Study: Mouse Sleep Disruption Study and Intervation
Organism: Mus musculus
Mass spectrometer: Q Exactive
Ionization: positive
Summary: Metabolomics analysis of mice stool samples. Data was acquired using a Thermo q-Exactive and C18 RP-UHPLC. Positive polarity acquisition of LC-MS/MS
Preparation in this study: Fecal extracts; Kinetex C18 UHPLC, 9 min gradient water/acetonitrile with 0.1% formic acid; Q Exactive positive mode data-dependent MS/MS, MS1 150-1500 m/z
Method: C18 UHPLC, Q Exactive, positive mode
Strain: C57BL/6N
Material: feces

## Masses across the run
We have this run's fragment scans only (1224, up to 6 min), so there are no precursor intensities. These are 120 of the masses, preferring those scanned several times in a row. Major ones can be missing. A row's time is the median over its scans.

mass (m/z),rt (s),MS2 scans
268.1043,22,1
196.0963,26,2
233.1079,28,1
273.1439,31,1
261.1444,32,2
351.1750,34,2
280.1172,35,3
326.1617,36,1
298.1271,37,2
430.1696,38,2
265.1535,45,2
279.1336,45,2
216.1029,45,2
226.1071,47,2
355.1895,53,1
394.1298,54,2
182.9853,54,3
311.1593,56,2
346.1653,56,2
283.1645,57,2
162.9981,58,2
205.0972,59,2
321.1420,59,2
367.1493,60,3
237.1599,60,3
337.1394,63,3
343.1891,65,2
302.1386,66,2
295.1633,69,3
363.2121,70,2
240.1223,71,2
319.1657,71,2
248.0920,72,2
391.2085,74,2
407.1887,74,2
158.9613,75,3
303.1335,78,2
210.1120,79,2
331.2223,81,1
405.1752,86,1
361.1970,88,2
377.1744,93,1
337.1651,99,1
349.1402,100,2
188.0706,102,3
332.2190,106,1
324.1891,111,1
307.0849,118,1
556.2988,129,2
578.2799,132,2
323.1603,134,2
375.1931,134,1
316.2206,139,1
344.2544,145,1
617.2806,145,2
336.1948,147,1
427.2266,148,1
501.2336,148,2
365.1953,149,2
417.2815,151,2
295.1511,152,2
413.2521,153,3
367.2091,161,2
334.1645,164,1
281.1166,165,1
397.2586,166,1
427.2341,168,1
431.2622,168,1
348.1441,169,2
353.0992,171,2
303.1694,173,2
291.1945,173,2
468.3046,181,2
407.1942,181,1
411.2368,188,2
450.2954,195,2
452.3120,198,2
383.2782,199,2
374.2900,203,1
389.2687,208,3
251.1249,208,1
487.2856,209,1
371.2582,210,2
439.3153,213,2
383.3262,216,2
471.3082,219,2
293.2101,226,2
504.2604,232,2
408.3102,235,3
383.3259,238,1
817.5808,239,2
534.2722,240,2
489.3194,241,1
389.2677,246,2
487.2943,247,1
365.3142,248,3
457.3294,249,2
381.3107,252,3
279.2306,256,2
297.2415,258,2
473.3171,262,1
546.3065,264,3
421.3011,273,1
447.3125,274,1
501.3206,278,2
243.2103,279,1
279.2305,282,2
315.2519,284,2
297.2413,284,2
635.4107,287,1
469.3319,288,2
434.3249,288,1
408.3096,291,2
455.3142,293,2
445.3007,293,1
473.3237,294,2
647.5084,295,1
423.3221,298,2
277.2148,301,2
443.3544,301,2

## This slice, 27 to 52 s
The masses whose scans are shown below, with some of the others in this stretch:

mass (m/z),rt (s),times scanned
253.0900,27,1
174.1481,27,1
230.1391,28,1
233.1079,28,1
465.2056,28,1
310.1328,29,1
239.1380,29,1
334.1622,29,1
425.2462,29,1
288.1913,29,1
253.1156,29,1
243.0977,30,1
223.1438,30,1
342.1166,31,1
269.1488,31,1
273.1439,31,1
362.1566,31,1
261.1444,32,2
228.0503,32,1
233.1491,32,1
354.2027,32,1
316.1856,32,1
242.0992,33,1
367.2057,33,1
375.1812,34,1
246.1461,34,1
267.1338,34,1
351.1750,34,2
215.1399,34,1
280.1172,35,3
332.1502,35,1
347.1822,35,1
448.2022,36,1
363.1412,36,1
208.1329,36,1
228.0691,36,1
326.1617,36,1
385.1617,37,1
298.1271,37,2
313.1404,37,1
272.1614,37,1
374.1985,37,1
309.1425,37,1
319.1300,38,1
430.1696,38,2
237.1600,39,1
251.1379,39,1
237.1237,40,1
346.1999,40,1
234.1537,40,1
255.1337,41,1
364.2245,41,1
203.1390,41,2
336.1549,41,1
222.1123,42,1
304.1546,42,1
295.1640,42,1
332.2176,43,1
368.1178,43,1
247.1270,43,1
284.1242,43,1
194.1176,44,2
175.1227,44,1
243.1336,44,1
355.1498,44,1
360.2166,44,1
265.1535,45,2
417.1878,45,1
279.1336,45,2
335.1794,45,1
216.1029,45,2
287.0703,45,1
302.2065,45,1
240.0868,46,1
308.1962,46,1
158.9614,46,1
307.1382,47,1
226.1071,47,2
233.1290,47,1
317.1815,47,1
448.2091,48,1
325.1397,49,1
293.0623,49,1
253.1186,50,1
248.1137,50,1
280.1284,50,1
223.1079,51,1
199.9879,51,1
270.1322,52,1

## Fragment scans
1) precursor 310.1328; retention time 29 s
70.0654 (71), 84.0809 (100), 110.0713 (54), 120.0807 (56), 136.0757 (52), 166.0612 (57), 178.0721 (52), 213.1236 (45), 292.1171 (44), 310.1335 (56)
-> By mass alone: 120.0807 C8H10N+, 84.0809 C5H10N+, 70.0654 C4H8N+. Often a marker: 120.0807 (phenylalanine immonium), 84.0809 (lysine or pipecolate immonium), 70.0654 (proline immonium); isomers are possible.

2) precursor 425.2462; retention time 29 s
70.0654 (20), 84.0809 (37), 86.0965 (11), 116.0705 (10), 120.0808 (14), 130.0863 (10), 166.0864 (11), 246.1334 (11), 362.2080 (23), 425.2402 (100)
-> By mass alone: 120.0808 C8H10N+, 116.0705 C5H10NO2+, 86.0965 C5H12N+, 84.0809 C5H10N+, 70.0654 C4H8N+. Often a marker: 120.0808 (phenylalanine immonium), 86.0965 (leucine or isoleucine immonium), 84.0809 (lysine or pipecolate immonium); isomers are possible.

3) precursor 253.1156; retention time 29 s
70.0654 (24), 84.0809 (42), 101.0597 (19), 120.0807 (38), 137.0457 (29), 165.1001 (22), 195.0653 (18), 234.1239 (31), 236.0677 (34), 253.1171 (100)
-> [M+Na]+ of C10H18N2O4; best candidate, uncertain: N,N'-Diacetyl-lysine, CC(=O)NCCCCC(NC(C)=O)C(=O)O. Another ion of the same compound would help confirm this.

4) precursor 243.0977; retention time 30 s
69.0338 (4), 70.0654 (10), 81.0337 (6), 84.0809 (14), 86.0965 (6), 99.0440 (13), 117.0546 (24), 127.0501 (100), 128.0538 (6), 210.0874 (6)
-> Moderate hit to Thymidine, Cc1cn(C2CC(O)C(CO)O2)c(=O)[nH]c1=O; C10H14N2O5 as [M+H]+. The formula is firmer than the structure.

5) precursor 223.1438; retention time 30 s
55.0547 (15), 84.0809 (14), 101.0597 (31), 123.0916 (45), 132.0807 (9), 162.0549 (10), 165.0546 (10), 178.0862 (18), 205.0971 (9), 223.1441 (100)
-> Neutral losses: C2H7N to 178.0862, C3H9NO2 to 132.0807. Best ion formula, uncertain: C12H19N2O2+.

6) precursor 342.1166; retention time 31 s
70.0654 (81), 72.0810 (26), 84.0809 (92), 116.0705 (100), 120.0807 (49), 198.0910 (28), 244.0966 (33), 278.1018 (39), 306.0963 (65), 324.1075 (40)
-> Ion C15H20NO8+, likely [M+H]+ of C15H19NO8; structure open.
Chance of each structure for C15H19NO8 [M+H]+: O=C(O)C(Cc1ccccc1)NC(=O)C1OC(O)C(O)C(O)C1O (in silico) (15%); O=CC(O)C(O)C(O)C(O)C(=O)NC(Cc1ccccc1)C(=O)O (in silico) (3%); not listed (82%)

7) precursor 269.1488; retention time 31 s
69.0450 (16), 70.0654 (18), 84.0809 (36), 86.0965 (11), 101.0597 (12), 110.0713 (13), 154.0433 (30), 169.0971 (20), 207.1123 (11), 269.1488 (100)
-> Best ion formula, uncertain: C13H21N2O4+. This spectrum alone may not be enough to confirm it.

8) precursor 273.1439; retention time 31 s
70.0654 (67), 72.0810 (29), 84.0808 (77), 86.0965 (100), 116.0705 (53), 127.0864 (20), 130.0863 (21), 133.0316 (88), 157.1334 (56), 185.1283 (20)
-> Neutral losses: C6H10O4 to 127.0864, C8H13NO5 to 70.0654. Ion C12H21N2O5+, likely [M+H]+ of C12H20N2O5; structure open.
Chance of each structure for C12H20N2O5 [M+H]+: NCCCCC(NC(=O)CC=CCC(=O)O)C(=O)O (in silico) (15%); NC(CCCCC(=O)O)C(=O)N1CCCC1C(=O)O (6%); not listed (79%)

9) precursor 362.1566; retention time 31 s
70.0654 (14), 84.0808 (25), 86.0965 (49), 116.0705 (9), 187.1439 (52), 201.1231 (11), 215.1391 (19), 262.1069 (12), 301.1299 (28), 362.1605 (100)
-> By mass alone: 116.0705 C5H10NO2+, 86.0965 C5H12N+, 84.0808 C5H10N+, 70.0654 C4H8N+. Often a marker: 86.0965 (leucine or isoleucine immonium), 84.0808 (lysine or pipecolate immonium), 70.0654 (proline immonium); isomers are possible.

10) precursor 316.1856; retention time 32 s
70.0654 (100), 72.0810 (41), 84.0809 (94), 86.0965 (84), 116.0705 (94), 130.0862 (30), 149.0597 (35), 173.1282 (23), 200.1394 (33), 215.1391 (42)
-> Ion C14H26N3O5+, likely [M+H]+ of C14H25N3O5; structure open. Class: Polypeptides.

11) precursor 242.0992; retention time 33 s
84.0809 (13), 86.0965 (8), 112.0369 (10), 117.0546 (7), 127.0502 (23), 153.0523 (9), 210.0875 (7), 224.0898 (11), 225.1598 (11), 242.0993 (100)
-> Neutral losses: H2O to 224.0898. Ion formula C9H17NNaO5+; adduct and structure open.

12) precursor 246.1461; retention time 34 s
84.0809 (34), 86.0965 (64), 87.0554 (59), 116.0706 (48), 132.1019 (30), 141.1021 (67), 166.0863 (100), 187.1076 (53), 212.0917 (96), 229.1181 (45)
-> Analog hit: aspartylleucine | CC(C)CC(NC(=O)C(N)CC(=O)O)C(=O)O | [M+H]+ | delta -0.9840 | +HN -O. Formula C10H19N3O4, [M+H]+. The formula is firmer than the structure.

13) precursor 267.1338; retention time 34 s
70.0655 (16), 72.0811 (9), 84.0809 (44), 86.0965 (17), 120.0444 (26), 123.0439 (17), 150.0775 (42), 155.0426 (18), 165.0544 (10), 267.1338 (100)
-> Ion C13H19N2O4+, likely [M+H]+ of C13H18N2O4; structure open.

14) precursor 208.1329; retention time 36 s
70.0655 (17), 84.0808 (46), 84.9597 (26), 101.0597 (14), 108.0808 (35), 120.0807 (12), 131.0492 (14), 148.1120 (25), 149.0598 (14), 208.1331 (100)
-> Ion formula C12H18NO2+; adduct and structure open.

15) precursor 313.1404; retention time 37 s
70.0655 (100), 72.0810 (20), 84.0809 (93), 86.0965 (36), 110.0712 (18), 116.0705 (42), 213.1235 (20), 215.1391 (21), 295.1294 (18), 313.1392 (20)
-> Neutral losses: H2O to 295.1294. Best ion formula, uncertain: C14H21N2O6+.

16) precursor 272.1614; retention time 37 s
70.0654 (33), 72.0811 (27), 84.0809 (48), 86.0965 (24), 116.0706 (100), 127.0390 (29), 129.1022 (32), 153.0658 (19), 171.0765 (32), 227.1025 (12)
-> Ion C12H22N3O4+, likely [M+H]+ of C12H21N3O4; structure open. Class: Carboxylic acids and derivatives.
Chance of each structure for C12H21N3O4 [M+H]+: Gly-Val-Pro, CC(C)C(NC(=O)CN)C(=O)N1CCCC1C(=O)O (13%); CCC(C)C(NC(N)=O)C(=O)N1CCCC1C(=O)O (in silico) (4%); not listed (83%)

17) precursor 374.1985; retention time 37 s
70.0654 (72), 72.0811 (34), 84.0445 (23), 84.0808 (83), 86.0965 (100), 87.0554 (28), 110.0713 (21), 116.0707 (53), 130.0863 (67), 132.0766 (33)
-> By mass alone: 116.0707 C5H10NO2+, 86.0965 C5H12N+, 84.0808 C5H10N+, 72.0811 C4H10N+, 70.0654 C4H8N+. Often a marker: 86.0965 (leucine or isoleucine immonium), 84.0808 (lysine or pipecolate immonium), 70.0654 (proline immonium); isomers are possible.

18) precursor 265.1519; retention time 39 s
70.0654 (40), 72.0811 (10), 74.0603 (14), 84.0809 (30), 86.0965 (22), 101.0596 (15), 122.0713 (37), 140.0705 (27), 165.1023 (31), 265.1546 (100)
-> Best ion formula, uncertain: C14H21N2O3+.

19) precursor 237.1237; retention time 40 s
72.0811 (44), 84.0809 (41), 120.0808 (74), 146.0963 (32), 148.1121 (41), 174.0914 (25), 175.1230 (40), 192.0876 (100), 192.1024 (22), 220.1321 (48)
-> Neutral losses: CH3NO to 192.1024. Best ion formula, uncertain: C12H17N2O3+. This scan alone may not settle the call.

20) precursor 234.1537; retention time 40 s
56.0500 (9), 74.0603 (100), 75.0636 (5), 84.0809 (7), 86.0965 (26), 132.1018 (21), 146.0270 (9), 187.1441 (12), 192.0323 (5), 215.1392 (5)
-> Ion C10H21N2O4+, likely [M+H]+ of C10H20N2O4; structure open. Class: Carboxylic acids and derivatives. What was isolated is the M+1 isotope of that ion.

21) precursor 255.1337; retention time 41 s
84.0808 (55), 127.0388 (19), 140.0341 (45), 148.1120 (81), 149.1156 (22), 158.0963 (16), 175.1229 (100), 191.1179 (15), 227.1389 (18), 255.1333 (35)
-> Neutral losses: CO to 227.1389, CH2O2 + H2O to 191.1179. [M+H]+ of C12H18N2O4; a weak lead is pyrraline, NC(CCCCn1c(C=O)ccc1CO)C(=O)O or something close to it.
Chance of each structure for C12H18N2O4 [M+H]+: pyrraline, NC(CCCCn1c(C=O)ccc1CO)C(=O)O (19%); not listed (81%)

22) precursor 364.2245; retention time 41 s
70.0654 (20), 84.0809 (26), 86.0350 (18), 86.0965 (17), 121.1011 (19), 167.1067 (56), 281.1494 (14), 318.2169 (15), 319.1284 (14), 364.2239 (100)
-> By mass alone: 121.1011 C9H13+, 86.0965 C5H12N+, 84.0809 C5H10N+, 70.0654 C4H8N+. Often a marker: 86.0965 (leucine or isoleucine immonium), 84.0809 (lysine or pipecolate immonium), 70.0654 (proline immonium); isomers are possible. Candidate ion formulas, none certain: C19H30N3O4+, score 0.16.

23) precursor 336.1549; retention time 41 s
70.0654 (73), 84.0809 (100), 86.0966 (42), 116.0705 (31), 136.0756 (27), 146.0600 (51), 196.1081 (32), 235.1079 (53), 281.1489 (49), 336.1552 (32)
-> Best ion formula, uncertain: C16H22N3O5+.

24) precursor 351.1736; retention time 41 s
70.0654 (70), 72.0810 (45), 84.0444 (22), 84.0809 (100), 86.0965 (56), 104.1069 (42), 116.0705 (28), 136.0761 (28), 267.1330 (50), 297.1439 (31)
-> Neutral losses: 3 H2O to 297.1439. Best ion formula, uncertain: C14H27N2O8+. This scan alone may not settle the call.

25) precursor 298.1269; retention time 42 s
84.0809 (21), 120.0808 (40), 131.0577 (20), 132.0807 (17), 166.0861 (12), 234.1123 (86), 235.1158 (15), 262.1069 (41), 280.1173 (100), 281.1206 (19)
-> Ion C14H20NO6+, likely [M+H]+ of C14H19NO6; structure open.
Chance of each structure for C14H19NO6 [M+H]+: O=C(O)C(Cc1ccccc1)NCC1(O)OCC(O)C1O (24%); O=C(O)C(Cc1ccccc1)NCC(=O)C(O)C(O)CO (19%); not listed (57%)

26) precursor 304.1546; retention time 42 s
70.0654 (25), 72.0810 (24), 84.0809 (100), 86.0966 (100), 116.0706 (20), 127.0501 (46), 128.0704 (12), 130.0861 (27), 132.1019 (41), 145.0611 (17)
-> By mass alone: 116.0706 C5H10NO2+, 86.0966 C5H12N+, 84.0809 C5H10N+, 72.0810 C4H10N+, 70.0654 C4H8N+. Often a marker: 86.0966 (leucine or isoleucine immonium), 84.0809 (lysine or pipecolate immonium), 70.0654 (proline immonium); isomers are possible.

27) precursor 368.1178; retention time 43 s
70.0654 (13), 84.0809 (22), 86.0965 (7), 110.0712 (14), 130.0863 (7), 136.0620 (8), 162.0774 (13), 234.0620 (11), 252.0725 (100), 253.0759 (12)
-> Ion C14H18N5O7+, likely [M+H]+ of C14H17N5O7; structure open.
Chance of each structure for C14H17N5O7 [M+H]+: O=C(O)CC(Nc1ncnc2c1ncn2C1CC(O)C(CO)O1)C(=O)O (in silico) (22%); not listed (78%)

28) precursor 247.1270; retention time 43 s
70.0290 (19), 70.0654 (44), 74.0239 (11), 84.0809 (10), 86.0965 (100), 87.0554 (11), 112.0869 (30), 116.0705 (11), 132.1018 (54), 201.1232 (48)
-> Ion C10H19N2O5+, likely [M+H]+ of C10H18N2O5; structure open.

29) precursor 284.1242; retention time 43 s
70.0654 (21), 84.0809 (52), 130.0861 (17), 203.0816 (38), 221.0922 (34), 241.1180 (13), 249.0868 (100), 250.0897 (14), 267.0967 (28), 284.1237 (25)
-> Ion formula C12H18N3O5+; adduct and structure open.

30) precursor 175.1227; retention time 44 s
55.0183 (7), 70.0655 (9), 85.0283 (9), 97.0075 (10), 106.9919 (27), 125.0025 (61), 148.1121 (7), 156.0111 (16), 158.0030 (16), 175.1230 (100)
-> Neutral losses: HCN to 148.1121. Best ion formula, uncertain: C11H15N2+. May be an in-source fragment. Much of the strong signal is not assigned to this ion.

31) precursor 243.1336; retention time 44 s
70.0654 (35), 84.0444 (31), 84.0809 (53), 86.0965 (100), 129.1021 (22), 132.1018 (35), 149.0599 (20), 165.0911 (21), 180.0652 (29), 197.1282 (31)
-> Ion C11H19N2O4+, likely [M+H]+ of C11H18N2O4; structure open.
Chance of each structure for C11H18N2O4 [M+H]+: PyroglutamylIsoleucine, CCC(C)C(NC(=O)C1CCC(=O)N1)C(=O)O (7%); Pyroglutamylleucine, CC(C)CC(NC(=O)C1CCC(=O)N1)C(=O)O (5%); not listed (88%)

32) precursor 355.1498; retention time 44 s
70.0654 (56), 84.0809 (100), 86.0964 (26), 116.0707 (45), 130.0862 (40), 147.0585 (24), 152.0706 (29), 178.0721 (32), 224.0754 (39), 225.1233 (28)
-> Neutral losses: C8H13NO5 to 152.0706. Best ion formula, uncertain: C16H23N2O7+. This scan alone may not settle the call.

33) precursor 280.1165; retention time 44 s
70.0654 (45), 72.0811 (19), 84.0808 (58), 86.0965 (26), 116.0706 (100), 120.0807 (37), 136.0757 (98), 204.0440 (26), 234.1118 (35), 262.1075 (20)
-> Elutes with scan 25, and together they fit one molecule, C14H19NO6, as [M+H]+ there and [M+H-H2O]+ here. So this ion is probably C14H18NO5+.

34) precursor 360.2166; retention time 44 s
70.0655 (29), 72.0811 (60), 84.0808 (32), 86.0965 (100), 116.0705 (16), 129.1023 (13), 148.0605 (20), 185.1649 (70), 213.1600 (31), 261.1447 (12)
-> By mass alone: 116.0705 C5H10NO2+, 86.0965 C5H12N+, 84.0808 C5H10N+, 72.0811 C4H10N+, 70.0655 C4H8N+. Often a marker: 86.0965 (leucine or isoleucine immonium), 84.0808 (lysine or pipecolate immonium), 70.0655 (proline immonium); isomers are possible.

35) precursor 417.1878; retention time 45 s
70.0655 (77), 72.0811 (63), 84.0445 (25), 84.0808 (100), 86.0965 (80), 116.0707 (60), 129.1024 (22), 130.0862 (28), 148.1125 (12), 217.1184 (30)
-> By mass alone: 116.0707 C5H10NO2+, 86.0965 C5H12N+, 84.0808 C5H10N+, 72.0811 C4H10N+, 70.0655 C4H8N+. Often a marker: 86.0965 (leucine or isoleucine immonium), 84.0808 (lysine or pipecolate immonium), 70.0655 (proline immonium); isomers are possible. Candidate ion formulas, none certain: C18H29N2O9+, score 0.10.

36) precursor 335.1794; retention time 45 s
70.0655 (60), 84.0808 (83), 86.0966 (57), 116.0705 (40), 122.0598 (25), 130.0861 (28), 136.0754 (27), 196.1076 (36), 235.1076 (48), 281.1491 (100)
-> Neutral losses: 3 H2O to 281.1491. Best ion formula, uncertain: C14H27N2O7+. This scan alone may not settle the call.

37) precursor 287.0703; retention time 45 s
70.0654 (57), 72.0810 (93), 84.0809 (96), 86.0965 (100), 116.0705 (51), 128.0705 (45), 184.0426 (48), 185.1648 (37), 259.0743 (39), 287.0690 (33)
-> Neutral losses: CO to 259.0743. By mass alone: 116.0705 C5H10NO2+, 86.0965 C5H12N+, 84.0809 C5H10N+, 72.0810 C4H10N+, 70.0654 C4H8N+. Often a marker: 86.0965 (leucine or isoleucine immonium), 84.0809 (lysine or pipecolate immonium), 70.0654 (proline immonium); isomers are possible. Candidate ion formulas, none certain: C11H15N2O5S+, score 0.30.

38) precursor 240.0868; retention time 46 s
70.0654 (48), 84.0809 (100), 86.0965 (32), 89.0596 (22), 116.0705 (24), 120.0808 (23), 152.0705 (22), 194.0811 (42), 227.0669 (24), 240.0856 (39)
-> Ion C11H14NO5+, likely [M+H]+ of C11H13NO5; structure open.

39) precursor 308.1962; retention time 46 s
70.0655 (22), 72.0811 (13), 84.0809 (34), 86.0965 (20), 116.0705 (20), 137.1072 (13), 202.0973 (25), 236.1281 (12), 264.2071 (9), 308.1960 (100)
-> Neutral losses: CO2 to 264.2071. Ion C16H26N3O3+, likely [M+H]+ of C16H25N3O3; structure open.

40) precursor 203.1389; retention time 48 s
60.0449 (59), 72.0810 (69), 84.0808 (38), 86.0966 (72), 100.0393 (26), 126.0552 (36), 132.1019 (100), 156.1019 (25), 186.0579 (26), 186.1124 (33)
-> Ion formula C9H19N2O3+; adduct and structure open. Class: Carboxylic acids and derivatives.

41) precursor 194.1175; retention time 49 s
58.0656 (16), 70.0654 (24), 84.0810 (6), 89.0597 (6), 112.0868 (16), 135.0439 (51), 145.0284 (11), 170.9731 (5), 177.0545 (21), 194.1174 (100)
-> Neutral losses: C3H9N to 135.0439. Ion C11H16NO2+, likely [M+H]+ of C11H15NO2; structure open.

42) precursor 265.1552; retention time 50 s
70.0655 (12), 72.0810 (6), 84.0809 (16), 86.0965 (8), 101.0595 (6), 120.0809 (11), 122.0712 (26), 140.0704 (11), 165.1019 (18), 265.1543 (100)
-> Ion C14H21N2O3+, likely [M+H]+ of C14H20N2O3; structure open.

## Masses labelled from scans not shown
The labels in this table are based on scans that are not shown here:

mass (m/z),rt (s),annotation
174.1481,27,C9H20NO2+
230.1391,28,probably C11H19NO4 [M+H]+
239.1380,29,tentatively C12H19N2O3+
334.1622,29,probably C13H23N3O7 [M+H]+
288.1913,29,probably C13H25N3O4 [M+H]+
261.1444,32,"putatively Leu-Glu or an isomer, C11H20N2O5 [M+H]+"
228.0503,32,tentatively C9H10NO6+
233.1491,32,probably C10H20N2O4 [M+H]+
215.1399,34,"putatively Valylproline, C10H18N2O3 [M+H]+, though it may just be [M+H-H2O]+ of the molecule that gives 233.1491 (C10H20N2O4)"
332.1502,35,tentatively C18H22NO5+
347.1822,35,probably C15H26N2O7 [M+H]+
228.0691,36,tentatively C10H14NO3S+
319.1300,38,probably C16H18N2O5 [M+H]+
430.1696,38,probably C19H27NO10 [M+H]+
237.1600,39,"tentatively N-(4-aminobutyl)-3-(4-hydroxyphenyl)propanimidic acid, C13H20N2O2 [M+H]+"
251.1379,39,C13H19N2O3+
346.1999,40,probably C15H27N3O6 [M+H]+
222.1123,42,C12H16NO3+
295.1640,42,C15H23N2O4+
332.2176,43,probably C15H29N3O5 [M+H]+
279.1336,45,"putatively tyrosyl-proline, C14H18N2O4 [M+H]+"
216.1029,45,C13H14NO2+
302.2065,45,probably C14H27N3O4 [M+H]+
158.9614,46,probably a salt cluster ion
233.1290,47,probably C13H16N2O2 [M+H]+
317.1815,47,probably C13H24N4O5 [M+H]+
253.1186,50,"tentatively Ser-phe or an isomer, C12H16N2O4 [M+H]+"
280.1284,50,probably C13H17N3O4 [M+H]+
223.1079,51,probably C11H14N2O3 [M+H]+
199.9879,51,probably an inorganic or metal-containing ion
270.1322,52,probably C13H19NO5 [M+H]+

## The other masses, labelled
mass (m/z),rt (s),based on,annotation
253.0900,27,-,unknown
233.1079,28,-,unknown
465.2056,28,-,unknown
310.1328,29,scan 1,unknown
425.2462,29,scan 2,unknown
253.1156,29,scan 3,"tentatively N,N'-Diacetyl-lysine, C10H18N2O4 [M+Na]+"
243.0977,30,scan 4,"tentatively Thymidine or an isomer, C10H14N2O5 [M+H]+"
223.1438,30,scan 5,tentatively C12H19N2O2+
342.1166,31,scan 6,probably C15H19NO8 [M+H]+
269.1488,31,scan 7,tentatively C13H21N2O4+
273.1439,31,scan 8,probably C12H20N2O5 [M+H]+
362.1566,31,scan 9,unknown
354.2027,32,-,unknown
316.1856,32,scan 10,probably C14H25N3O5 [M+H]+
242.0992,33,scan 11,C9H17NNaO5+
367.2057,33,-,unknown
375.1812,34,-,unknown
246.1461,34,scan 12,probably C10H19N3O4 [M+H]+
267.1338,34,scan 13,probably C13H18N2O4 [M+H]+
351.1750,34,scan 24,tentatively C14H27N2O8+
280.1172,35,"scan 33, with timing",probably [M+H-H2O]+ of the molecule that gives 298.1271 (C14H19NO6)
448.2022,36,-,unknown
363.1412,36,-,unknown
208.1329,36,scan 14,C12H18NO2+
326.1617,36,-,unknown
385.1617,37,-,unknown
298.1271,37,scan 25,probably C14H19NO6 [M+H]+
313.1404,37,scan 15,tentatively C14H21N2O6+
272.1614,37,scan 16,probably C12H21N3O4 [M+H]+
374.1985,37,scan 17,unknown
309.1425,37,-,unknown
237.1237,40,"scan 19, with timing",probably [M+H-H2O]+ of the molecule that gives 255.1337 (tentatively pyrraline or an isomer)
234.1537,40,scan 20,perhaps an isotope peak of C10H21N2O4+
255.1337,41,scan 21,"tentatively pyrraline or an isomer, C12H18N2O4 [M+H]+"
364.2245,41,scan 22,unknown
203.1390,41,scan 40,C9H19N2O3+
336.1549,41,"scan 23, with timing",probably [M+NH4]+ of the molecule that gives 319.1300 (C16H18N2O5)
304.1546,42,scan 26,unknown
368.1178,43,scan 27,probably C14H17N5O7 [M+H]+
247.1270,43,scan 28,probably C10H18N2O5 [M+H]+
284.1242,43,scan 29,C12H18N3O5+
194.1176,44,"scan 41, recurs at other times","probably C11H15NO2 [M+H]+ (perhaps background, or a peak's tail)"
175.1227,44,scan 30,tentatively C11H15N2+ (the spectrum may be mixed)
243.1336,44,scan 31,probably C11H18N2O4 [M+H]+
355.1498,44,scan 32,tentatively C16H23N2O7+
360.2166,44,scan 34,unknown
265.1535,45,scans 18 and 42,probably C14H20N2O3 [M+H]+
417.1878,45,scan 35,unknown
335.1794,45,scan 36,tentatively C14H27N2O7+
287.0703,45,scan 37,unknown
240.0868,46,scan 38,probably C11H13NO5 [M+H]+
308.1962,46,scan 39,probably C16H25N3O3 [M+H]+
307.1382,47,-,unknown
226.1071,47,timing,probably [M+H-NH3]+ of the molecule that gives 243.1336 (C11H18N2O4)
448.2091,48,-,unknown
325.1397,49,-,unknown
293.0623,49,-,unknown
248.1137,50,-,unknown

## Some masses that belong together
- At 37 s, 2 masses probably come from one molecule, C14H19NO6: 298.1271 [M+H]+ and 280.1172 [M+H-H2O]+.
- At 38 s, 2 masses probably come from one molecule, C16H18N2O5: 319.1300 [M+H]+ and 336.1549 [M+NH4]+.
- At 41 s, 2 masses probably come from one molecule, tentatively pyrraline or an isomer (C12H18N2O4): 255.1337 [M+H]+ and 237.1237 [M+H-H2O]+.
- At 44 s, 2 masses probably come from one molecule, C11H18N2O4: 243.1336 [M+H]+ and 226.1071 [M+H-NH3]+.